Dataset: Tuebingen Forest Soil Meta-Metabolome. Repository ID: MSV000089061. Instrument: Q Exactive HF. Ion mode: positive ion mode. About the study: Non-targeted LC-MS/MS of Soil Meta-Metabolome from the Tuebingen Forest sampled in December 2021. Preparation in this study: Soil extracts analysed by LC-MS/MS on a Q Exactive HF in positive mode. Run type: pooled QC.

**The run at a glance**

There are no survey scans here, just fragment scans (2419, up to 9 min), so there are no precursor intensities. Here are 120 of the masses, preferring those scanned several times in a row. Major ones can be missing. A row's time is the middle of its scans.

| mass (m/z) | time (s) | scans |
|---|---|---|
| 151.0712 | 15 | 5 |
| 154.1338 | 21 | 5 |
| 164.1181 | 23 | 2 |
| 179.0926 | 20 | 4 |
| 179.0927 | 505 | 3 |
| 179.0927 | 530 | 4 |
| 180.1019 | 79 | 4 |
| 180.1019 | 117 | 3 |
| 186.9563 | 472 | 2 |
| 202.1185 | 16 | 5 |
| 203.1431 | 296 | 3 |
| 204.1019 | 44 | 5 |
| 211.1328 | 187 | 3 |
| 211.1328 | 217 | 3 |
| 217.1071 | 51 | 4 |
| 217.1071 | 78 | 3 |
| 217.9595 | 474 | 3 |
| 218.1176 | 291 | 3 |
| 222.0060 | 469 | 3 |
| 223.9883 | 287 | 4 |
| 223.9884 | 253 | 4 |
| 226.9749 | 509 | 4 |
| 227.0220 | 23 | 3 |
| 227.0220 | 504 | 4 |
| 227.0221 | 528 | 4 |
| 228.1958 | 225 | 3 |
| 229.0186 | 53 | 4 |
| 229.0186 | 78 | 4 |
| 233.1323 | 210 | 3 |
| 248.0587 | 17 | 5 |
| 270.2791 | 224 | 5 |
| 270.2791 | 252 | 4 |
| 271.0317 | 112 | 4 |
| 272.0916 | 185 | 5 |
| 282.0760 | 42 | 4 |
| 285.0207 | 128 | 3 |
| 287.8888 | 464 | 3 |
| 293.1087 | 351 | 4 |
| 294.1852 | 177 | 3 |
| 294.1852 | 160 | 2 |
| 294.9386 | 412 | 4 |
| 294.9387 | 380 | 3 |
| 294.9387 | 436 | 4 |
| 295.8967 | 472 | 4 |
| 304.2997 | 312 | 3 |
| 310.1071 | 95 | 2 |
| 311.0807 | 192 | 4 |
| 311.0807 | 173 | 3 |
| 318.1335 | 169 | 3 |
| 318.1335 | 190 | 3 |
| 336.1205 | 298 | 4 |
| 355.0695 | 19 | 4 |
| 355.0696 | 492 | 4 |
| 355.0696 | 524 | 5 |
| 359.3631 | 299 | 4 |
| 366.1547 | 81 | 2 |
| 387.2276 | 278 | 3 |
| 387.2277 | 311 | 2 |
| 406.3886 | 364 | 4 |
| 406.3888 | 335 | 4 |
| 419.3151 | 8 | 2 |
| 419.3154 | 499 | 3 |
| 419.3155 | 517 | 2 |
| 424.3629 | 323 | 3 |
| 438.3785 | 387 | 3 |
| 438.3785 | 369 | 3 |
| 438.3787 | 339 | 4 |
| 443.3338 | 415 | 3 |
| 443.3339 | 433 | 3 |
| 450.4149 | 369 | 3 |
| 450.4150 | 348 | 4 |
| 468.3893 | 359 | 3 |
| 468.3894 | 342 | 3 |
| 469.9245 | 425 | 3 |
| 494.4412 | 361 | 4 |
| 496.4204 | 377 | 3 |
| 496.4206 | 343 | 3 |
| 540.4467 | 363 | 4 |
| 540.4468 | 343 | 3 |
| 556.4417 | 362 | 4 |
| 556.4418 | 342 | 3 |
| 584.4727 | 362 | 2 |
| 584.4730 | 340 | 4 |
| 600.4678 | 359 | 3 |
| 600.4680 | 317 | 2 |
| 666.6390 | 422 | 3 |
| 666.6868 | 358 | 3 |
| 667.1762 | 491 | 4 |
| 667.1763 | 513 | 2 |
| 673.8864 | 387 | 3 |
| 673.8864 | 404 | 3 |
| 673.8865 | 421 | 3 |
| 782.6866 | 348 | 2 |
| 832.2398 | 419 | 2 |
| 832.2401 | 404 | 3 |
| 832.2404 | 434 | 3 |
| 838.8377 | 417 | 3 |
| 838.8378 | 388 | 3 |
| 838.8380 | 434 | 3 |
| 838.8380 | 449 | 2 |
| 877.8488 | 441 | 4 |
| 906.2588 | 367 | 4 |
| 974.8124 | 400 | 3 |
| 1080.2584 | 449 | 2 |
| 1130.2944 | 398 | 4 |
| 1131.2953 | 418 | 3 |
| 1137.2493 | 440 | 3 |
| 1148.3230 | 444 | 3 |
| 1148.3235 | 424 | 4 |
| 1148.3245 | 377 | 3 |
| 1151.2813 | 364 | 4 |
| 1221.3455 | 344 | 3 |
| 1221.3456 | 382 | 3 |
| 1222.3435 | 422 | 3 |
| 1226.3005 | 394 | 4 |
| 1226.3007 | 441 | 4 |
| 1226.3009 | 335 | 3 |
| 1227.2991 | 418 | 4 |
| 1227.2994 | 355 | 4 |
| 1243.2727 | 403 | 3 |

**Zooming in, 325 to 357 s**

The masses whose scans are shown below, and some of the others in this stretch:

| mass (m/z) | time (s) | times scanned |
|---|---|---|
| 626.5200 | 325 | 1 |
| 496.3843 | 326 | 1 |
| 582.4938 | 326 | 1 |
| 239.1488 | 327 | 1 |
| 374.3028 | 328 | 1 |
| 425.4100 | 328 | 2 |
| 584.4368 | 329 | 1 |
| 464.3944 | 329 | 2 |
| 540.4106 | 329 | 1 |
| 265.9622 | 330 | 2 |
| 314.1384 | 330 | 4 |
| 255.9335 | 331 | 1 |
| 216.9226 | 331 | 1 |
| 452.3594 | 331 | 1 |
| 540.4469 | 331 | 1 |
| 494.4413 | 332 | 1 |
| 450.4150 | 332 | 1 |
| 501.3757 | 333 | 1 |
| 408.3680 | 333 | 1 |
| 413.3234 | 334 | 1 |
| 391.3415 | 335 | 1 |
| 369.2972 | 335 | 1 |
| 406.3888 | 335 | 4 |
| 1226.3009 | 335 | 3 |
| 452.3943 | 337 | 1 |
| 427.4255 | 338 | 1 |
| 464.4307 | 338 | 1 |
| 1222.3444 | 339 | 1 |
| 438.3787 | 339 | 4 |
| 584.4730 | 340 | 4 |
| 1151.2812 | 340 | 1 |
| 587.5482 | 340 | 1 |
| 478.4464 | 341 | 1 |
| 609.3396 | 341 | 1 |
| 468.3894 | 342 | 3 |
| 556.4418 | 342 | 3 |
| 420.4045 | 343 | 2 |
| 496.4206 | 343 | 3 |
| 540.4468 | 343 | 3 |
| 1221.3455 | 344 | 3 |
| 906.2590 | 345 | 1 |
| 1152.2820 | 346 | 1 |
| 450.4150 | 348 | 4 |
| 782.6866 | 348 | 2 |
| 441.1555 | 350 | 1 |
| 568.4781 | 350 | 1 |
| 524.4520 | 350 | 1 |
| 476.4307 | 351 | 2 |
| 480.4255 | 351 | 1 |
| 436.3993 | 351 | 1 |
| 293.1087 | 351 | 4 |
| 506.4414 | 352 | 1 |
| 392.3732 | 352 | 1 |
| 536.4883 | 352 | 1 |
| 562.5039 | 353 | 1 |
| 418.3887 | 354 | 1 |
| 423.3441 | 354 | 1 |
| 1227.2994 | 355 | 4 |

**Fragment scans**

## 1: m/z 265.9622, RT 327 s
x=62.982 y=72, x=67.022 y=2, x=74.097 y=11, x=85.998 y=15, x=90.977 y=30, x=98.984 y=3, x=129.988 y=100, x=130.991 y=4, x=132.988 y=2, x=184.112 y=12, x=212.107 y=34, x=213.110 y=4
Reads as inorganic or metal-containing ion. This scan alone may not settle the call. (p = 0.78)

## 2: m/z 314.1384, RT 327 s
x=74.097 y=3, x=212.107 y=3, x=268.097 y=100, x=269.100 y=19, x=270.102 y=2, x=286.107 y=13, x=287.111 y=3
[M+H]+ of C18H19NO4: Coumarin 314, CCOC(=O)c1cc2cc3c4c(c2oc1=O)CCCN4CCC3. (p = 0.92). Likely class: Coumarins and derivatives.
Peak assignments:
286.107 C16H16NO4+ (C2H4 lost)
268.097 C16H14NO3+ (C2H6O lost)
Ranked candidates for C18H19NO4 [M+H]+:
Coumarin 314, CCOC(=O)c1cc2cc3c4c(c2oc1=O)CCCN4CCC3, p=0.92
something else, p=0.08

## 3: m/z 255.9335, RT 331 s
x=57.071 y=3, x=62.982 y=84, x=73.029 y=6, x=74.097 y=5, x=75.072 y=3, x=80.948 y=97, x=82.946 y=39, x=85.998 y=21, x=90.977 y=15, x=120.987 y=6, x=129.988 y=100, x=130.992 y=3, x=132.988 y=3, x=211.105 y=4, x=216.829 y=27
Reads as inorganic or metal-containing ion. (p = 0.80)

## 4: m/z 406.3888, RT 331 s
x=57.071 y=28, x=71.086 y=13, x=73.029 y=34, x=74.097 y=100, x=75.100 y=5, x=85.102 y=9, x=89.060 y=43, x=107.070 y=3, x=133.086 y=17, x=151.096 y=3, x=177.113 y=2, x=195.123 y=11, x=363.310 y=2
Ion formula probably C23H52NO4+. (p = 0.78).
Peak assignments:
85.102 C6H13+
73.029 C3H5O2+
71.086 C5H11+
57.071 C4H9+

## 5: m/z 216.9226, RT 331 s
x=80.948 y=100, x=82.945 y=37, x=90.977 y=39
Reads as salt cluster ion (C2O2ClF3Na3+). (p = 0.97)

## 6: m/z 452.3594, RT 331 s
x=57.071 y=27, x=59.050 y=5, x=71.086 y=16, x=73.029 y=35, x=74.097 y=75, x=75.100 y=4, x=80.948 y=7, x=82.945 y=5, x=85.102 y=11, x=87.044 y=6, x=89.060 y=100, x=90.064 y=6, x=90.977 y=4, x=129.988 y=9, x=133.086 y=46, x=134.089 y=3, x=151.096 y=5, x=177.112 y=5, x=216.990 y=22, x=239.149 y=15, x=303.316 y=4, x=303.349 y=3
Ion formula probably C23H50NO7+. (p = 0.53).
Peak assignments:
239.149 C10H23O6+
177.112 C8H17O4+
151.096 C6H15O4+
133.086 C6H13O3+
89.060 C4H9O2+
87.044 C4H7O2+
85.102 C6H13+
73.029 C3H5O2+
71.086 C5H11+
59.050 C3H7O+
57.071 C4H9+

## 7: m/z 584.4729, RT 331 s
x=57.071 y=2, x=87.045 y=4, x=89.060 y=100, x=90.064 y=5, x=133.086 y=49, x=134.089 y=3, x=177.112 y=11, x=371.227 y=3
Tentatively CCCCCCCCCCCCCCOCCOCCOCCOCCOCCOCCOCCOCCO or a related isomer (C30H62O9, [M+NH4]+). (p = 0.59). Likely class: Organooxygen compounds.
Peak assignments:
177.112 C8H17O4+
133.086 C6H13O3+
89.060 C4H9O2+
87.045 C4H7O2+

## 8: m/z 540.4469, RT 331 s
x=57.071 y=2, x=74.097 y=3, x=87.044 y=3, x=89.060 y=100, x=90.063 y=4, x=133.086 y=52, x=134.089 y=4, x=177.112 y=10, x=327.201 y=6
Tentatively CCCCCCCCCCCCCCOCCOCCOCCOCCOCCOCCOCCO or a related isomer (C28H58O8, [M+NH4]+). (p = 0.59) Likely class: Organooxygen compounds.

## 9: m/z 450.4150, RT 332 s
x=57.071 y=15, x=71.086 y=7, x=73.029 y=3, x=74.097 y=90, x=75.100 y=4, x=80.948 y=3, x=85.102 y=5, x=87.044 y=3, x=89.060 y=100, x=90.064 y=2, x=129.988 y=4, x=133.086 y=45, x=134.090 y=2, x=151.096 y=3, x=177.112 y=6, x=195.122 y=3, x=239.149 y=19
Ion formula probably C25H56NO5+. (p = 0.66).
Peak assignments:
85.102 C6H13+
71.086 C5H11+
57.071 C4H9+

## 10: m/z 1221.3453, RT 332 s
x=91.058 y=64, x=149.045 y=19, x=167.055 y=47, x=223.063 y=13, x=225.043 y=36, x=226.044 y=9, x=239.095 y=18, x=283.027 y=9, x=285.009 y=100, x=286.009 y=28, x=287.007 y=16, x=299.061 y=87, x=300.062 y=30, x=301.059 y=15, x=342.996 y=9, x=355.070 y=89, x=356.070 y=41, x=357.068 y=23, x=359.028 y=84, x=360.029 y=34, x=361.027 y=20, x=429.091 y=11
Reads as siloxane background ion. (p = 0.95)

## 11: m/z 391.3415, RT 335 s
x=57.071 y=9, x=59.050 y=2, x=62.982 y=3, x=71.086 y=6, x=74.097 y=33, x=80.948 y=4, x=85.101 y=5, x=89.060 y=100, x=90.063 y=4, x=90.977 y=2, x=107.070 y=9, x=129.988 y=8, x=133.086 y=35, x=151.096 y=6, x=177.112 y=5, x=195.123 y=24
Tentatively 2-[2-[2-(2-tetradecoxyethoxy)ethoxy]ethoxy]ethanol, CCCCCCCCCCCCCCOCCOCCOCCOCCO or a related isomer (C22H46O5, [M+H]+). (p = 0.70). Likely class: Organooxygen compounds.
Peak assignments:
195.123 C8H19O5+ (C14H28 lost)
151.096 C6H15O4+
107.070 C4H11O3+
85.101 C6H13+
71.086 C5H11+
57.071 C4H9+

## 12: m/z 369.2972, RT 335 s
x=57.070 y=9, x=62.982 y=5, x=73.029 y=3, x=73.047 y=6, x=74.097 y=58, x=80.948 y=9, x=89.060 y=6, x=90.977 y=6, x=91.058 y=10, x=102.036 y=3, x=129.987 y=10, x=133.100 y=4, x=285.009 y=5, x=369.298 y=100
Ion formula probably C20H42NaO4+. Another ion of the same compound would help confirm this.

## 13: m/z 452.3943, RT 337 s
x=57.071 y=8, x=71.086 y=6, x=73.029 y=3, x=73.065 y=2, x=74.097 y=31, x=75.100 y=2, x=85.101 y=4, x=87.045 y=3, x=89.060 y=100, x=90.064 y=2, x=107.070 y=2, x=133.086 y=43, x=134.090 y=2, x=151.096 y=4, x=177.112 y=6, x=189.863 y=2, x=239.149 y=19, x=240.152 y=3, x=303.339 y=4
The ion is C24H54NO6+. (p = 1.00). Likely class: Organooxygen compounds.
Peak assignments:
239.149 C10H23O6+
85.101 C6H13+
71.086 C5H11+
57.071 C4H9+

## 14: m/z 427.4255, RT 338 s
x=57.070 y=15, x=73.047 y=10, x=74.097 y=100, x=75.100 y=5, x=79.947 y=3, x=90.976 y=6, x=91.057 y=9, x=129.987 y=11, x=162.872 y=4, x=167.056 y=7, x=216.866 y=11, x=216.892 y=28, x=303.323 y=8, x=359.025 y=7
Ranked ion formulas (unconfirmed): C26H55N2O2+ 0.22. By mass alone: 74.097 C4H12N+, 57.070 C4H9+.

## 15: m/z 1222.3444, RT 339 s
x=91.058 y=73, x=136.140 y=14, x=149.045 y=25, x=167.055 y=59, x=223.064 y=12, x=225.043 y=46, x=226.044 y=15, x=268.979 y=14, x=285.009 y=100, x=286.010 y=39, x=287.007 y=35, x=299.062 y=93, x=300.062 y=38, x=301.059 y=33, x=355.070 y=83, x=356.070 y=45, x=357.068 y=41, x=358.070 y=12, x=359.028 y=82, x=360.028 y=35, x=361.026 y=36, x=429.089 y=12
Reads as siloxane background ion. (p = 0.95)

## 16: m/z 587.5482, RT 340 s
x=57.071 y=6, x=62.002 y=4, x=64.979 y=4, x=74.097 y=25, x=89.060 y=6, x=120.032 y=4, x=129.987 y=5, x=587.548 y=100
By mass alone: 89.060 C4H9O2+, 74.097 C4H12N+.

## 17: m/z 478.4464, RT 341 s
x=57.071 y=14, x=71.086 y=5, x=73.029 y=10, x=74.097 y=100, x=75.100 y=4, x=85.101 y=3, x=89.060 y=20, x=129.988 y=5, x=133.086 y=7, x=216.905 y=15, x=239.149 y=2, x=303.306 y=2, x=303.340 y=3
By mass alone: 133.086 C6H13O3+, 89.060 C4H9O2+, 74.097 C4H12N+, 73.029 C3H5O2+.

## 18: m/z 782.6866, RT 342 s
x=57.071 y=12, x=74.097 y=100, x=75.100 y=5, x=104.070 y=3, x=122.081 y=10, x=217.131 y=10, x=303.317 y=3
By mass alone: 122.081 C4H12NO3+, 74.097 C4H12N+.

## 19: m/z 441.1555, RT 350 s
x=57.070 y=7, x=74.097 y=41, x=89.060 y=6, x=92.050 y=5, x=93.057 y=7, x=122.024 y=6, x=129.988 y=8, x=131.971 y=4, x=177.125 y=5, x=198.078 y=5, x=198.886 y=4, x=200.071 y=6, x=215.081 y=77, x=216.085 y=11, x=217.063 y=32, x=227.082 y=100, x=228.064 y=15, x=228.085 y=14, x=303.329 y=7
By mass alone: 92.050 C6H6N+, 89.060 C4H9O2+, 74.097 C4H12N+, 57.070 C4H9+.

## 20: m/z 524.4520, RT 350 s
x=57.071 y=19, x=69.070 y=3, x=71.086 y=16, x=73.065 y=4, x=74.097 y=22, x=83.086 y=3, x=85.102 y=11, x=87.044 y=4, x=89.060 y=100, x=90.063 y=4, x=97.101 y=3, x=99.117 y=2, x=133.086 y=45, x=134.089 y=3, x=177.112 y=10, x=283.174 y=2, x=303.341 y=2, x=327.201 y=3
The ion is C28H62NO7+. (p = 0.99). Likely class: Organooxygen compounds.
Peak assignments:
85.102 C6H13+
71.086 C5H11+
57.071 C4H9+

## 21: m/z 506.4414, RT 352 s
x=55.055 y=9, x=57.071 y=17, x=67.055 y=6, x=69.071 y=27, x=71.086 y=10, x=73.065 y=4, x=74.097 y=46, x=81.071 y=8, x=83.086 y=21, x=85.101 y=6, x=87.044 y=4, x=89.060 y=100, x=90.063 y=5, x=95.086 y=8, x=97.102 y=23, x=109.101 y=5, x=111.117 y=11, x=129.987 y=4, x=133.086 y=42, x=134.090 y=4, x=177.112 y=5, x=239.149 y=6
The ion is C28H60NO6+. (p = 1.00).
Peak assignments:
239.149 C10H23O6+
111.117 C8H15+
109.101 C8H13+
97.102 C7H13+
95.086 C7H11+
85.101 C6H13+
83.086 C6H11+
81.071 C6H9+
71.086 C5H11+
69.071 C5H9+
67.055 C5H7+
57.071 C4H9+
55.055 C4H7+

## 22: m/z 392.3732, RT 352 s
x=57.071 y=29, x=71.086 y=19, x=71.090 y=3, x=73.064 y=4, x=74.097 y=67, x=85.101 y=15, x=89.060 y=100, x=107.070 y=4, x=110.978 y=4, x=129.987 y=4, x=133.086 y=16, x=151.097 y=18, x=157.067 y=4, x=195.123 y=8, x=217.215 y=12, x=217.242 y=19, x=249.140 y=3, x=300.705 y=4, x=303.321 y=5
Ion formula probably C22H50NO4+. (p = 0.89). Likely class: Organooxygen compounds.
Peak assignments:
151.097 C6H15O4+
107.070 C4H11O3+
85.101 C6H13+
71.086 C5H11+
57.071 C4H9+

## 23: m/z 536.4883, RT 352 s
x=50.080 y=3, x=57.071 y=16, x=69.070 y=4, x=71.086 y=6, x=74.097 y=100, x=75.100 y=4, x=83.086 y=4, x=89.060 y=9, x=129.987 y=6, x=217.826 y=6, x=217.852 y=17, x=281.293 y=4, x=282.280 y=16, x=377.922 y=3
By mass alone: 89.060 C4H9O2+, 74.097 C4H12N+.

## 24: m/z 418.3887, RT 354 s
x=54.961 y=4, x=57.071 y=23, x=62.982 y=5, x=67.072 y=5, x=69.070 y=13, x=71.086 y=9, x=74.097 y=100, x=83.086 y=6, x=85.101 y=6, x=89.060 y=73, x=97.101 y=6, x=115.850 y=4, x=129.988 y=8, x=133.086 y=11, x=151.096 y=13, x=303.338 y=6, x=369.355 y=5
Ion formula probably C24H52NO4+. (p = 0.61).
Peak assignments:
151.096 C6H15O4+
97.101 C7H13+
85.101 C6H13+
83.086 C6H11+
71.086 C5H11+
69.070 C5H9+
57.071 C4H9+

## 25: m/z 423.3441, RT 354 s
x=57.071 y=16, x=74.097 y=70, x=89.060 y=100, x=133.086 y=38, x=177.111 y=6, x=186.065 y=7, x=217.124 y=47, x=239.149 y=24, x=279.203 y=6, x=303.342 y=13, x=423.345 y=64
Likely formula C24H48O4 ([M+Na]+, ion C24H48NaO4+). (p = 0.82).
Peak assignments:
423.345 precursor
57.071 C4H9+
Ranked candidates for C24H48O4 [M+Na]+:
2-[2-[2-[(Z)-octadec-9-enoxy]ethoxy]ethoxy]ethanol, CCCCCCCCC=CCCCCCCCCOCCOCCOCCO, p=0.18
1-O-(2R-methoxy-4Z-eicosenyl)-glycerol, CCCCCCCCCCCCCCCC=CCC(COCC(O)CO)OC, p=0.03
something else, p=0.79

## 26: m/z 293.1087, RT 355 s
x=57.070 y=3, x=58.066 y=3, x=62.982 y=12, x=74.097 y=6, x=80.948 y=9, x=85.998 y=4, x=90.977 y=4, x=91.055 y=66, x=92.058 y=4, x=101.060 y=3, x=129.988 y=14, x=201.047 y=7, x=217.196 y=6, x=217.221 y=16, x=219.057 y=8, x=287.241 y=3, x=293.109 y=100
Tentatively Benzyldiphenylphosphine oxide, O=P(Cc1ccccc1)(c1ccccc1)c1ccccc1 (C19H17OP, [M+H]+).

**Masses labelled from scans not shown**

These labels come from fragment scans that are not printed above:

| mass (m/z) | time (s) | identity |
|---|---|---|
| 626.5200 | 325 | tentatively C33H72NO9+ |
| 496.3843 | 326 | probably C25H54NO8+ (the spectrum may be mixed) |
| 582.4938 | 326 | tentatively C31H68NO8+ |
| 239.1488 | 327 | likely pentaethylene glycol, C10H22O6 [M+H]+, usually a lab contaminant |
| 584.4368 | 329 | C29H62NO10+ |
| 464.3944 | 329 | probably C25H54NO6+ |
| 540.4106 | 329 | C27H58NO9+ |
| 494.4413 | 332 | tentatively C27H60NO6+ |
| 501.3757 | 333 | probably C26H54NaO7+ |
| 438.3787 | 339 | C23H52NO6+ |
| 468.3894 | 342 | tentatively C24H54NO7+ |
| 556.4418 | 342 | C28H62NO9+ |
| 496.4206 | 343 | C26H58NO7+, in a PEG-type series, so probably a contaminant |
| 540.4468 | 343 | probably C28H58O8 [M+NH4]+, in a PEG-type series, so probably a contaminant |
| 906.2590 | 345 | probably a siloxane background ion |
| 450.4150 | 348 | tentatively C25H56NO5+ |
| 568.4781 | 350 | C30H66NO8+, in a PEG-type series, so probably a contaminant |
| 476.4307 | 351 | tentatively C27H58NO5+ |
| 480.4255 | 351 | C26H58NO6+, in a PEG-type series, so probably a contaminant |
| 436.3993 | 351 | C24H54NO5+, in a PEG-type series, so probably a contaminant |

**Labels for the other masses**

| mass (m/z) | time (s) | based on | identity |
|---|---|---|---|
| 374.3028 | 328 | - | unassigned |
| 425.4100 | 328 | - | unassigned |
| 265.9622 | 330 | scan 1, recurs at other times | probably an inorganic or metal-containing ion (perhaps background, or a peak's tail) |
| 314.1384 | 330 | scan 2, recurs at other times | Coumarin 314, C18H19NO4 [M+H]+, usually a lab contaminant (perhaps background, or a peak's tail) |
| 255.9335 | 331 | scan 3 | probably an inorganic or metal-containing ion |
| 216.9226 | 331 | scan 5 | probably a salt cluster ion |
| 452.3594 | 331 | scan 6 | tentatively C23H50NO7+ |
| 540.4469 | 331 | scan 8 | tentatively CCCCCCCCCCCCCCOCCOCCOCCOCCOCCOCCOCCO or an isomer, C28H58O8 [M+NH4]+, usually a lab contaminant |
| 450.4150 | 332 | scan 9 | tentatively C25H56NO5+ |
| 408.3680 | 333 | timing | probably [M+NH4]+ of the molecule that gives 391.3415 (C22H46O5), usually a lab contaminant |
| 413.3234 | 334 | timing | probably [M+Na]+ of the molecule that gives 391.3415 (C22H46O5), usually a lab contaminant |
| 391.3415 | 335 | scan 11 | tentatively 2-[2-[2-(2-tetradecoxyethoxy)ethoxy]ethoxy]ethanol or an isomer, C22H46O5 [M+H]+, usually a lab contaminant |
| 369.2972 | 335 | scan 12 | tentatively C20H42NaO4+ |
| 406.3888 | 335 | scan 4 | tentatively C23H52NO4+ |
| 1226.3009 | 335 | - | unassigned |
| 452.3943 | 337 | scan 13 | C24H54NO6+, in a PEG-type series, so probably a contaminant |
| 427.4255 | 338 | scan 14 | unassigned |
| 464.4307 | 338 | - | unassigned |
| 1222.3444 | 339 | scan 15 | probably a siloxane background ion |
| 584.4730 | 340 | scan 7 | tentatively CCCCCCCCCCCCCCOCCOCCOCCOCCOCCOCCOCCOCCO or an isomer, C30H62O9 [M+NH4]+, usually a lab contaminant |
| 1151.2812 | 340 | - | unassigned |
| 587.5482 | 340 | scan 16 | unassigned |
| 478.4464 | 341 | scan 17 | unassigned |
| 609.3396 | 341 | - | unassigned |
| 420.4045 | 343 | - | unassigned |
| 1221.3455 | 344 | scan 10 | probably a siloxane background ion |
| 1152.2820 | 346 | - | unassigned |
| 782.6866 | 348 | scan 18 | unassigned |
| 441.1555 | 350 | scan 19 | unassigned |
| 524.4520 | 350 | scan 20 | C28H62NO7+, in a PEG-type series, so probably a contaminant |
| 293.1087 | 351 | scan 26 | tentatively Benzyldiphenylphosphine oxide, C19H17OP [M+H]+, usually a lab contaminant |
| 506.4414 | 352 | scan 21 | C28H60NO6+ |
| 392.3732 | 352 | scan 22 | tentatively C22H50NO4+, in a PEG-type series, so probably a contaminant |
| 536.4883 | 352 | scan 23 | unassigned |
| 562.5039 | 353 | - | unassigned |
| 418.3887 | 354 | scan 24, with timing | probably [M+NH4]+ of the molecule that gives 423.3441 (C24H48O4) |
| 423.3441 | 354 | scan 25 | probably C24H48O4 [M+Na]+ |
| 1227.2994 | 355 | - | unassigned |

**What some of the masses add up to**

- At 335 s, 3 masses probably come from one molecule, tentatively 2-[2-[2-(2-tetradecoxyethoxy)ethoxy]ethoxy]ethanol or an isomer (C22H46O5), usually a lab contaminant: 391.3415 [M+H]+, 413.3234 [M+Na]+ and 408.3680 [M+NH4]+.
- At 354 s, 2 masses probably come from one molecule, C24H48O4: 423.3441 [M+Na]+ and 418.3887 [M+NH4]+.